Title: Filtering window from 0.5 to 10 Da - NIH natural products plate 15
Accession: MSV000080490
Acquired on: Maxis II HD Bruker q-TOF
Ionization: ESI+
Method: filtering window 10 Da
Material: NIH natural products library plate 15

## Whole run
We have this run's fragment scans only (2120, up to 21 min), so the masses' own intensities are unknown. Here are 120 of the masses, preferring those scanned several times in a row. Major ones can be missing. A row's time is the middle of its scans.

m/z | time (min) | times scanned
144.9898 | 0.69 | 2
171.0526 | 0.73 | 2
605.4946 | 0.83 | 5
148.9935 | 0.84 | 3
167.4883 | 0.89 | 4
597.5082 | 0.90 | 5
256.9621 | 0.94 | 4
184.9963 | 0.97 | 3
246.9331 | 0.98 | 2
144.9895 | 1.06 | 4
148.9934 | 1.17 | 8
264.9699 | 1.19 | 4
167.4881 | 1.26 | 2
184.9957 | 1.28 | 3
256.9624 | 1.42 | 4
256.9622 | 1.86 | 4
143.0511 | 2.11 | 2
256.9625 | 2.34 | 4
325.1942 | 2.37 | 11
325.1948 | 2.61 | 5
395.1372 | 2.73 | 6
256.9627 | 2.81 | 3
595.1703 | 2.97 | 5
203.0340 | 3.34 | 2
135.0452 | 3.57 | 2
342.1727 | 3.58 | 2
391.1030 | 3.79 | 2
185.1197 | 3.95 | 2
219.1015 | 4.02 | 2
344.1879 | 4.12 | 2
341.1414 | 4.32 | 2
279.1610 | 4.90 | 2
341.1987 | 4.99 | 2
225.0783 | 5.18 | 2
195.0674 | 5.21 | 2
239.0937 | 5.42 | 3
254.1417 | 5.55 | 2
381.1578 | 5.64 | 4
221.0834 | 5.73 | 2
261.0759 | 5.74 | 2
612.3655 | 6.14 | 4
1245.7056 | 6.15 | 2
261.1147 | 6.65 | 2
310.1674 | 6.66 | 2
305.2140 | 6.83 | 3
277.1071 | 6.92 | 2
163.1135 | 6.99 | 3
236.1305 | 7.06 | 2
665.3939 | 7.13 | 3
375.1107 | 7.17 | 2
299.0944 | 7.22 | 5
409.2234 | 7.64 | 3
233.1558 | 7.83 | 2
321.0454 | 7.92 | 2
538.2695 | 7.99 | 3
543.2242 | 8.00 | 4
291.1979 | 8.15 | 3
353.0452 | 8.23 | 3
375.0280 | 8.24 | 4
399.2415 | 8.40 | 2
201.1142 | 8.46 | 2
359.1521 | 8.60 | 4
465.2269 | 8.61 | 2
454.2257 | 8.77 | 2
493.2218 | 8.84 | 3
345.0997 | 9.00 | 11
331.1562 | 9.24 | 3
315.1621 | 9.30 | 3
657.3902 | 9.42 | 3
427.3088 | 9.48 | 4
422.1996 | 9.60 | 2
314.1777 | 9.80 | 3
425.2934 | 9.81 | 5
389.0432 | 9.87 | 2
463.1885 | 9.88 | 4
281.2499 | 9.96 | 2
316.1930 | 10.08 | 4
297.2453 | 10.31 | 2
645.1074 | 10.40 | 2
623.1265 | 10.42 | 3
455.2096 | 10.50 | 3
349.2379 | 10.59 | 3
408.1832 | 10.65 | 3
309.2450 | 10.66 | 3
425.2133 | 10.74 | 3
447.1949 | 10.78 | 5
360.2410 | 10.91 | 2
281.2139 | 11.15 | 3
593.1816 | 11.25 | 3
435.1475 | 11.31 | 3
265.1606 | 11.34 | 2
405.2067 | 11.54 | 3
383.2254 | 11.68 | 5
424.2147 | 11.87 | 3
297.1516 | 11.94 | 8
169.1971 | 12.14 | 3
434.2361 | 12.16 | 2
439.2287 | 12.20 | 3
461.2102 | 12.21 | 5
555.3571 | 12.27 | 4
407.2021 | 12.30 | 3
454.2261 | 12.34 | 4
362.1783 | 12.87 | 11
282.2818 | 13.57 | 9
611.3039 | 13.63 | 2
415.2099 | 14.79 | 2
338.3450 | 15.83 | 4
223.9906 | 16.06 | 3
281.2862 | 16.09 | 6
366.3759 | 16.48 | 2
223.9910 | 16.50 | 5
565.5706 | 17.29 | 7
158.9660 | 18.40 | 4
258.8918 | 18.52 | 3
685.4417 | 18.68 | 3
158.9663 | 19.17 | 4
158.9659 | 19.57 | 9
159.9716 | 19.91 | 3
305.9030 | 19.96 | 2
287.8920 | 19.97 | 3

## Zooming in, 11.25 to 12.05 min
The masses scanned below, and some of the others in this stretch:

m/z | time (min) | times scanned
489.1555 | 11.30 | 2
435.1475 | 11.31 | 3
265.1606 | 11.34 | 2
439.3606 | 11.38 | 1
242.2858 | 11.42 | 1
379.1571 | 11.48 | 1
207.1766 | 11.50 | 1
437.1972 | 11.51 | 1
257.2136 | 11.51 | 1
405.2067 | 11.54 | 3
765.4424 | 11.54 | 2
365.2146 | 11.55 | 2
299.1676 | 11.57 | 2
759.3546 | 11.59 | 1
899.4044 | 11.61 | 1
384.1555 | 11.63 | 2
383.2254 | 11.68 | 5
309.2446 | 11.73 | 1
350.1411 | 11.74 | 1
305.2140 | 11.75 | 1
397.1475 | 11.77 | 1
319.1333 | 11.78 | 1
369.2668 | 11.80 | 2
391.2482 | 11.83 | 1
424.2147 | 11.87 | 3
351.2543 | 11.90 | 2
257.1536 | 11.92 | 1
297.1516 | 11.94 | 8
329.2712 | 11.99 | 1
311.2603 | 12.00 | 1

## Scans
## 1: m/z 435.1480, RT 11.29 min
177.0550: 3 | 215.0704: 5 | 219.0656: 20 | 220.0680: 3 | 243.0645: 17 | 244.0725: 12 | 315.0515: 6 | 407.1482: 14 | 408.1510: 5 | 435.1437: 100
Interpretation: Ion formula probably C25H23O7+. Estimated probability 0.89.
Peak formulas, by exact mass: 177.0550 C10H9O3+ | 215.0704 C13H11O3+ | 219.0656 C12H11O4+ | 243.0645 C14H11O4+ | 244.0725 C14H12O4+• | 315.0515 C16H11O7+ | 407.1482 C24H23O6+ | 435.1437 C25H23O7+ (precursor)

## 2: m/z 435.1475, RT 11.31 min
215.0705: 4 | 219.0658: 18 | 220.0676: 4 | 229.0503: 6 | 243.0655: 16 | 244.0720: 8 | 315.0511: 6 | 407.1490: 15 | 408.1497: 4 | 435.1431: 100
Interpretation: Ion formula probably C25H23O7+. Estimated probability 0.89.
Peak formulas, by exact mass: 215.0705 C13H11O3+ | 219.0658 C12H11O4+ | 229.0503 C13H9O4+ | 243.0655 C14H11O4+ | 315.0511 C16H11O7+ | 407.1490 C24H23O6+ | 435.1431 C25H23O7+ (precursor)

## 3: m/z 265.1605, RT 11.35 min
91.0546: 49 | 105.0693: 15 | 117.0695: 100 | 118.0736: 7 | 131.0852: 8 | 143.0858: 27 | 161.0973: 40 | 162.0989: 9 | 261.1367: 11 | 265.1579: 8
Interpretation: Ion formula C19H21O+; adduct and structure open. Estimated probability 1.00.
Peak formulas, by exact mass: 91.0546 C7H7+ | 105.0693 C8H9+ | 117.0695 C9H9+ | 131.0852 C10H11+ | 143.0858 C11H11+ | 161.0973 C11H13O+ | 265.1579 C19H21O+ (precursor)
Candidates, with the chance of each: 0.16 DAH-3-Keto-4-en, O=C(C=CCCc1ccccc1)CCc1ccccc1 as [M+H]+ | 0.03 5-hydroxy-1,7-diphenylheptan-3-one, O=C(CCc1ccccc1)CC(O)CCc1ccccc1 as [M+H-H2O]+ | 0.81 something else

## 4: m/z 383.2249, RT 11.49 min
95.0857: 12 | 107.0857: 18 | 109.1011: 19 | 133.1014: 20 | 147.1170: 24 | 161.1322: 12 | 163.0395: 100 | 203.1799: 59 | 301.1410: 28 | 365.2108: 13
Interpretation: Putatively 7-[(6-hydroxy-5,5,8a-trimethyl-2-methylidene-3,4,4a,6,7,8-hexahydro-1H-naphthalen-1-yl)methoxy]chromen-2-one (C24H30O4, [M+H]+): C=C1CCC2C(C)(C)C(O)CCC2(C)C1COc1ccc2ccc(=O)oc2c1. Compound class: Coumarins and derivatives.
Peak formulas, by exact mass: 95.0857 C7H11+ | 107.0857 C8H11+ | 109.1011 C8H13+ | 133.1014 C10H13+ | 147.1170 C11H15+ | 161.1322 C12H17+ | 163.0395 C9H7O3+ | 203.1799 C15H23+ | 365.2108 C24H29O3+

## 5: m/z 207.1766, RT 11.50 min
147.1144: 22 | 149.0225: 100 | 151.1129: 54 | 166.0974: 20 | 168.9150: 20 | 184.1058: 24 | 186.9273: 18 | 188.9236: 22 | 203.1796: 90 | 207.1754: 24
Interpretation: Neutral losses: C4H8 to 151.1129. By mass alone: 151.1129 C10H15O+.

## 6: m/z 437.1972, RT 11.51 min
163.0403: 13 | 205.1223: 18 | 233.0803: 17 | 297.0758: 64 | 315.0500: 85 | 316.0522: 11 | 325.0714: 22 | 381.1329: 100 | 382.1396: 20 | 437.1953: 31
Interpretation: Ion formula probably C24H30NaO6+. Estimated probability 0.66.
Peak formulas, by exact mass: 163.0403 C9H7O3+ | 205.1223 C13H17O2+ | 233.0803 C13H13O4+ | 297.0758 C17H13O5+ | 381.1329 C20H22NaO6+ | 382.1396 C20H23NaO6+• | 437.1953 C24H30NaO6+ (precursor)

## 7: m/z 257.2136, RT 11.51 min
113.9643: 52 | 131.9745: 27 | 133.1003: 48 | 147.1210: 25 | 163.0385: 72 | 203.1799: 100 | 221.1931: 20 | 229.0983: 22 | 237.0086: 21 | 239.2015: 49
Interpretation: Neutral losses: H2O to 239.2015, 3 H2O to 203.1799.

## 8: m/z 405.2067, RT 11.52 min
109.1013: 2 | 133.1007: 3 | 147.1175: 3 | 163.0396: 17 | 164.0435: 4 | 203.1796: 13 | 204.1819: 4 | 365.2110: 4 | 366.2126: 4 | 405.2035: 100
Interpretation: Ion formula probably C24H30NaO4+. Estimated probability 0.54.
Peak formulas, by exact mass: 109.1013 C8H13+ | 133.1007 C10H13+ | 147.1175 C11H15+ | 163.0396 C9H7O3+ | 203.1796 C15H23+ | 405.2035 C24H30NaO4+ (precursor)
Candidates for C24H30O4 [M+Na]+, with the chance of each: 0.12 CC1=CCC2C(C)(C)C(O)CCC2(C)C1COc1ccc2ccc(=O)oc2c1 | 0.04 Farnesiferol B, C=C1CCC(O)C(C)(C)C1CCC(C)=CCOc1ccc2ccc(=O)oc2c1 | 0.84 something else

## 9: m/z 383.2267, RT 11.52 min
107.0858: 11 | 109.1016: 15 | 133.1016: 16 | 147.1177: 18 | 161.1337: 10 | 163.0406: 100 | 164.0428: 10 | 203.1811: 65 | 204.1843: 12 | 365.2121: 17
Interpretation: Ion formula C24H31O4+; adduct and structure open.

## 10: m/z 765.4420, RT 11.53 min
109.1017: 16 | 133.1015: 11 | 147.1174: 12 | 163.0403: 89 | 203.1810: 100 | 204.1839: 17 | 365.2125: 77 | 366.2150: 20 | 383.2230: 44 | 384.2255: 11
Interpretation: Ion formula C48H61O8+; adduct and structure open. Estimated probability 1.00. Class: Coumarins and derivatives.
Peak formulas, by exact mass: 109.1017 C8H13+ | 133.1015 C10H13+ | 147.1174 C11H15+ | 163.0403 C9H7O3+ | 365.2125 C24H29O3+ | 383.2230 C24H31O4+

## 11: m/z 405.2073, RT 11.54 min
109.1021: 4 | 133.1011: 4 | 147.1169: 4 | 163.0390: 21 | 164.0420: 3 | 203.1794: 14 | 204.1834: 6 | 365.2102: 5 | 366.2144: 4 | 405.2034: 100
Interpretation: Ion formula probably C24H30NaO4+. Estimated probability 0.54.
Peak formulas, by exact mass: 109.1021 C8H13+ | 133.1011 C10H13+ | 147.1169 C11H15+ | 163.0390 C9H7O3+ | 203.1794 C15H23+ | 405.2034 C24H30NaO4+ (precursor)
Candidates for C24H30O4 [M+Na]+, with the chance of each: 0.12 CC1=CCC2C(C)(C)C(O)CCC2(C)C1COc1ccc2ccc(=O)oc2c1 | 0.04 Farnesiferol B, C=C1CCC(O)C(C)(C)C1CCC(C)=CCOc1ccc2ccc(=O)oc2c1 | 0.84 something else

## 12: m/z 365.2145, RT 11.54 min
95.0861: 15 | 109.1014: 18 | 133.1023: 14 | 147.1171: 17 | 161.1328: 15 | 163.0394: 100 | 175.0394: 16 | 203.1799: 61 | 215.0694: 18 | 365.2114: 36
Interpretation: Ion formula C24H29O3+; adduct and structure open. Estimated probability 1.00. Class: Coumarins and derivatives.
Peak formulas, by exact mass: 95.0861 C7H11+ | 109.1014 C8H13+ | 133.1023 C10H13+ | 147.1171 C11H15+ | 161.1328 C12H17+ | 163.0394 C9H7O3+ | 175.0394 C10H7O3+ | 203.1799 C15H23+ | 365.2114 C24H29O3+ (precursor)

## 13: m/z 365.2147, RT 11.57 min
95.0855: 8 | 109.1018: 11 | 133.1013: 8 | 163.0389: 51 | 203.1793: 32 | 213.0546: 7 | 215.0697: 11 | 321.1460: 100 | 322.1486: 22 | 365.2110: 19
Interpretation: Ion formula probably C24H29O3+.

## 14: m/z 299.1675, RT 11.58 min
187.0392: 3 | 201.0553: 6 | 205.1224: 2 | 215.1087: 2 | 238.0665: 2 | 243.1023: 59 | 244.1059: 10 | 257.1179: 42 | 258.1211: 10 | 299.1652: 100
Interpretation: C19H23O3+; most likely C19H22O3 as [M+H]+. No structure assigned. Estimated probability 0.99. Class: Coumarins and derivatives.
Peak formulas, by exact mass: 187.0392 C11H7O3+ | 201.0553 C12H9O3+ | 243.1023 C15H15O3+ | 257.1179 C16H17O3+ | 299.1652 C19H23O3+ (precursor)
Candidates for C19H22O3 [M+H]+, with the chance of each: 0.13 C=CC(C)(C)c1cc2cc(CC=C(C)C)c(O)cc2oc1=O | 0.87 something else

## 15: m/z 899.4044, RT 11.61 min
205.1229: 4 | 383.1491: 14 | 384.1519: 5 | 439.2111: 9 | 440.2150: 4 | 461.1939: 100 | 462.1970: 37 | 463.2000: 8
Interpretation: Ion formula C52H60NaO12+; adduct and structure open. Estimated probability 0.94. Class: Isoflavonoids.
Peak formulas, by exact mass: 205.1229 C13H17O2+ | 461.1939 C26H30NaO6+

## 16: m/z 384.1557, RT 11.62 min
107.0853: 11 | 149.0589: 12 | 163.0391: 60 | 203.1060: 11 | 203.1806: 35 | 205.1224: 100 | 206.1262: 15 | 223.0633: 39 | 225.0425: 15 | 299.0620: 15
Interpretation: By mass alone: 107.0853 C8H11+.

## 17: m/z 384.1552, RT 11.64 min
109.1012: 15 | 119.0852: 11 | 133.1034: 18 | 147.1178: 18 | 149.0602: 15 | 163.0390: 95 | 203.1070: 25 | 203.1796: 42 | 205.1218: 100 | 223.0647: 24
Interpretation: By mass alone: 147.1178 C11H15+, 119.0852 C9H11+, 109.1012 C8H13+.

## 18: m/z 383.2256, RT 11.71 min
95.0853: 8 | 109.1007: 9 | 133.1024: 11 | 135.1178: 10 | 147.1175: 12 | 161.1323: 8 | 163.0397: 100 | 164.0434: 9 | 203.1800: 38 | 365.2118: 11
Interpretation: [M+H]+ of C24H30O4; probably C=C1CCC2C(C)(C)C(O)CCC2(C)C1COc1ccc2ccc(=O)oc2c1 or a near isomer. Estimated probability 0.73. Class: Coumarins and derivatives.
Peak formulas, by exact mass: 95.0853 C7H11+ | 109.1007 C8H13+ | 133.1024 C10H13+ | 135.1178 C10H15+ | 147.1175 C11H15+ | 161.1323 C12H17+ | 163.0397 C9H7O3+ | 203.1800 C15H23+ | 365.2118 C24H29O3+
Candidates for C24H30O4 [M+H]+, with the chance of each: 0.29 C=C1CCC2C(C)(C)C(O)CCC2(C)C1COc1ccc2ccc(=O)oc2c1 | 0.15 Farnesiferol B, C=C1CCC(O)C(C)(C)C1CCC(C)=CCOc1ccc2ccc(=O)oc2c1 | 0.07 C=C1CC(C)(C)C2CC(O)CCC2(C)C1COc1ccc2ccc(=O)oc2c1 | 0.04 CC1=CC2C(C)(C)CC(O)CC2(C)CC1COc1ccc2ccc(=O)oc2c1 | 0.04 CC1=CCC2C(CCC(O)C2(C)C)C1(C)COc1ccc2ccc(=O)oc2c1 | 0.41 something else

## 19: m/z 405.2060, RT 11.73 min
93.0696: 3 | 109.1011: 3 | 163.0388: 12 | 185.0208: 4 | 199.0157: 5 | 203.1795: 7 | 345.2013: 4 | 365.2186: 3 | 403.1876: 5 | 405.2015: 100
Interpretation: By mass alone: 109.1011 C8H13+, 93.0696 C7H9+.

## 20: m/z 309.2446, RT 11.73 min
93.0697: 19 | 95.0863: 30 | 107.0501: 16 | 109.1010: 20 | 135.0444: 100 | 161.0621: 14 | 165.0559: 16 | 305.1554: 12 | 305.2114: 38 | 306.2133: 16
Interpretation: Ion formula probably C19H33O3+. Estimated probability 0.62.
Peak formulas, by exact mass: 93.0697 C7H9+ | 95.0863 C7H11+ | 107.0501 C7H7O+ | 109.1010 C8H13+ | 135.0444 C8H7O2+

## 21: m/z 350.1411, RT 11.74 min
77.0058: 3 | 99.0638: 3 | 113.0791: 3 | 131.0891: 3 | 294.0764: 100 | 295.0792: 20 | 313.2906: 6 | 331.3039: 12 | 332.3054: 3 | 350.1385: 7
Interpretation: Ion formula C21H20NO4+; adduct and structure open. Estimated probability 0.91.
Peak formulas, by exact mass: 294.0764 C17H12NO4+ | 350.1385 C21H20NO4+ (precursor)

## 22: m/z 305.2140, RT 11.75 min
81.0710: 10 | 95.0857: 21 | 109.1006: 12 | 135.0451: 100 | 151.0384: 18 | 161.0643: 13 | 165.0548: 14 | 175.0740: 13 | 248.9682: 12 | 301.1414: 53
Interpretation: By mass alone: 95.0857 C7H11+.

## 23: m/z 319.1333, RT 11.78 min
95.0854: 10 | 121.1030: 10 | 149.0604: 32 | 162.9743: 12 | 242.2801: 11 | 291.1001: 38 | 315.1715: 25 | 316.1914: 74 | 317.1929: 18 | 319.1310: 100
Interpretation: Ion formula C19H20NaO3+; adduct and structure open. This ion alone may not settle the call.

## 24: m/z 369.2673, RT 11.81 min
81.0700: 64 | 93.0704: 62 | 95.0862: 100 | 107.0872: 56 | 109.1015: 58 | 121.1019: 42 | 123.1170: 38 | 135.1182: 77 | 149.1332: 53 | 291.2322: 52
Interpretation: C21H37O5+; most likely C21H36O5 as [M+H]+. No structure assigned. Estimated probability 0.76.
Peak formulas, by exact mass: 81.0700 C6H9+ | 93.0704 C7H9+ | 95.0862 C7H11+ | 109.1015 C8H13+ | 121.1019 C9H13+ | 123.1170 C9H15+ | 149.1332 C11H17+ | 291.2322 C19H31O2+
Candidates for C21H36O5 [M+H]+, with the chance of each: 0.14 1,4r-diacetoxy-2r-hydroxy-n-heptadec-16-yne, C#CCCCCCCCCCCCC(CC(O)COC(C)=O)OC(C)=O | 0.86 something else

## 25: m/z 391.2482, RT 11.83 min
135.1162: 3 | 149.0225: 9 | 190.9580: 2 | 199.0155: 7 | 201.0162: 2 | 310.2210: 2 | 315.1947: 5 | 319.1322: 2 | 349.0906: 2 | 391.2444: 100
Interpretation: Elutes with scan 24, and together they fit one molecule, C21H36O5, as [M+H]+ there and [M+Na]+ here. The ion is then C21H36NaO5+.

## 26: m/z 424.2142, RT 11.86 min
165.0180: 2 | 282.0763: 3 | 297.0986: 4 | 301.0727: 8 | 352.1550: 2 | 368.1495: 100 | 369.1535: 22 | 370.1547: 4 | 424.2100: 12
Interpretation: C25H30NO5+; most likely C25H29NO5 as [M+H]+. No structure assigned. Estimated probability 0.75.
Peak formulas, by exact mass: 368.1495 C21H22NO5+ | 424.2100 C25H30NO5+ (precursor)

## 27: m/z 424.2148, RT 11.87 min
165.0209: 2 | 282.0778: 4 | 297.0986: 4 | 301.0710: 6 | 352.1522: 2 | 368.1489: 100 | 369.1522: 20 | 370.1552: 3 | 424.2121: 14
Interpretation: C25H30NO5+; most likely C25H29NO5 as [M+H]+. No structure assigned. Estimated probability 0.75.
Peak formulas, by exact mass: 368.1489 C21H22NO5+ | 424.2121 C25H30NO5+ (precursor)

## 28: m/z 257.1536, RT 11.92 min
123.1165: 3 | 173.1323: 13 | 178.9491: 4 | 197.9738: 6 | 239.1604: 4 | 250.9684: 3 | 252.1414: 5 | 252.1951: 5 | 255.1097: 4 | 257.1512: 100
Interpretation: By mass alone: 173.1323 C13H17+, 123.1165 C9H15+.

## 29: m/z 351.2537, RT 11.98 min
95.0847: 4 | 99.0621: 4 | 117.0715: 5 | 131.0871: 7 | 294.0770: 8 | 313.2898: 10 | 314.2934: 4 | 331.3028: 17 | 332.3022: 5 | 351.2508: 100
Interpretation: No annotation.

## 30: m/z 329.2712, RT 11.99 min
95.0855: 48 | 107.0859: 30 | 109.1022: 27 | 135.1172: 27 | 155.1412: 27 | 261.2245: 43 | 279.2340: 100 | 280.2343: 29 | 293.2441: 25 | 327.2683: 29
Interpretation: Ion formula probably C19H37O4+.

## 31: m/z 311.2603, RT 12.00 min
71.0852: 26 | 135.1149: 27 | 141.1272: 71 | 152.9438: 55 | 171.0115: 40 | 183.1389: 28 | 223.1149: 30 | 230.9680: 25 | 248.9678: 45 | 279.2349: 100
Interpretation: Ion formula probably C19H35O3+. Much of the strong signal is not assigned to this ion.

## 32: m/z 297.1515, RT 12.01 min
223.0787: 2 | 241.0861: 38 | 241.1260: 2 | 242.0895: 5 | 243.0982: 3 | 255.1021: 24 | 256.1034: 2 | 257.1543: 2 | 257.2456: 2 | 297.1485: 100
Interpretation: Ion formula probably C19H21O3+. This scan alone may not settle the call. Estimated probability 0.75.
Peak formulas, by exact mass: 241.0861 C15H13O3+ | 255.1021 C16H15O3+ | 297.1485 C19H21O3+ (precursor)

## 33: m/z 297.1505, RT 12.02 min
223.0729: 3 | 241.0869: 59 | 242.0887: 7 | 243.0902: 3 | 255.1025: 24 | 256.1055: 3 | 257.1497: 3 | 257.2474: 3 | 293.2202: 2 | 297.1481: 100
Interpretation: Ion formula probably C19H21O3+. This scan alone may not settle the call. Estimated probability 0.77.
Peak formulas, by exact mass: 241.0869 C15H13O3+ | 255.1025 C16H15O3+

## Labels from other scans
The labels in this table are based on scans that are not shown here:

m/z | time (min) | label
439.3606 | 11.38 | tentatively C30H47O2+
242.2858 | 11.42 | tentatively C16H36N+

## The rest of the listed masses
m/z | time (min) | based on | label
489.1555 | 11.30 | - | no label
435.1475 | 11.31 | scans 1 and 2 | tentatively C25H23O7+
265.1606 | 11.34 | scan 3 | C19H21O+
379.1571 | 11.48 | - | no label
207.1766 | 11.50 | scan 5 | no label
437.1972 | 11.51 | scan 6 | tentatively C24H30NaO6+
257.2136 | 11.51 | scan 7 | no label
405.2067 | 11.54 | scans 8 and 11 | tentatively C24H30NaO4+
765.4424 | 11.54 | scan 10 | C48H61O8+
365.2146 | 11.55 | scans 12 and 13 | C24H29O3+
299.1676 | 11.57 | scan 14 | probably C19H22O3 [M+H]+
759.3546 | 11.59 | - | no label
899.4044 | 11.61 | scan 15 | C52H60NaO12+
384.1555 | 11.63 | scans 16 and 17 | no label
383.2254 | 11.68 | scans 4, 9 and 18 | putatively 7-[(6-hydroxy-5,5,8a-trimethyl-2-methylidene-3,4,4a,6,7,8-hexahydro-1H-naphthalen-1-yl)methoxy]chromen-2-one, C24H30O4 [M+H]+
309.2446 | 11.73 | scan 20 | tentatively C19H33O3+
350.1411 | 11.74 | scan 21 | C21H20NO4+
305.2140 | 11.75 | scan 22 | no label
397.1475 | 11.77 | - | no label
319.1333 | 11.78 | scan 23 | probably C19H20NaO3+
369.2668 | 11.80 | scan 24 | probably C21H36O5 [M+H]+
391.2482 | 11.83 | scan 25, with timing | probably [M+Na]+ of the molecule that gives 369.2668 (C21H36O5)
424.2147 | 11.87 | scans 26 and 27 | probably C25H29NO5 [M+H]+
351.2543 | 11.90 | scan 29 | no label
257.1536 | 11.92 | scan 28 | no label
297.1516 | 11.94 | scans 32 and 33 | tentatively C19H21O3+
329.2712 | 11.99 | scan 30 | tentatively C19H37O4+
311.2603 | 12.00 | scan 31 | tentatively C19H35O3+ (the spectrum may be mixed)

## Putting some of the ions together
- At 11.80 min, 2 masses probably come from one molecule, C21H36O5: 369.2668 [M+H]+ and 391.2482 [M+Na]+.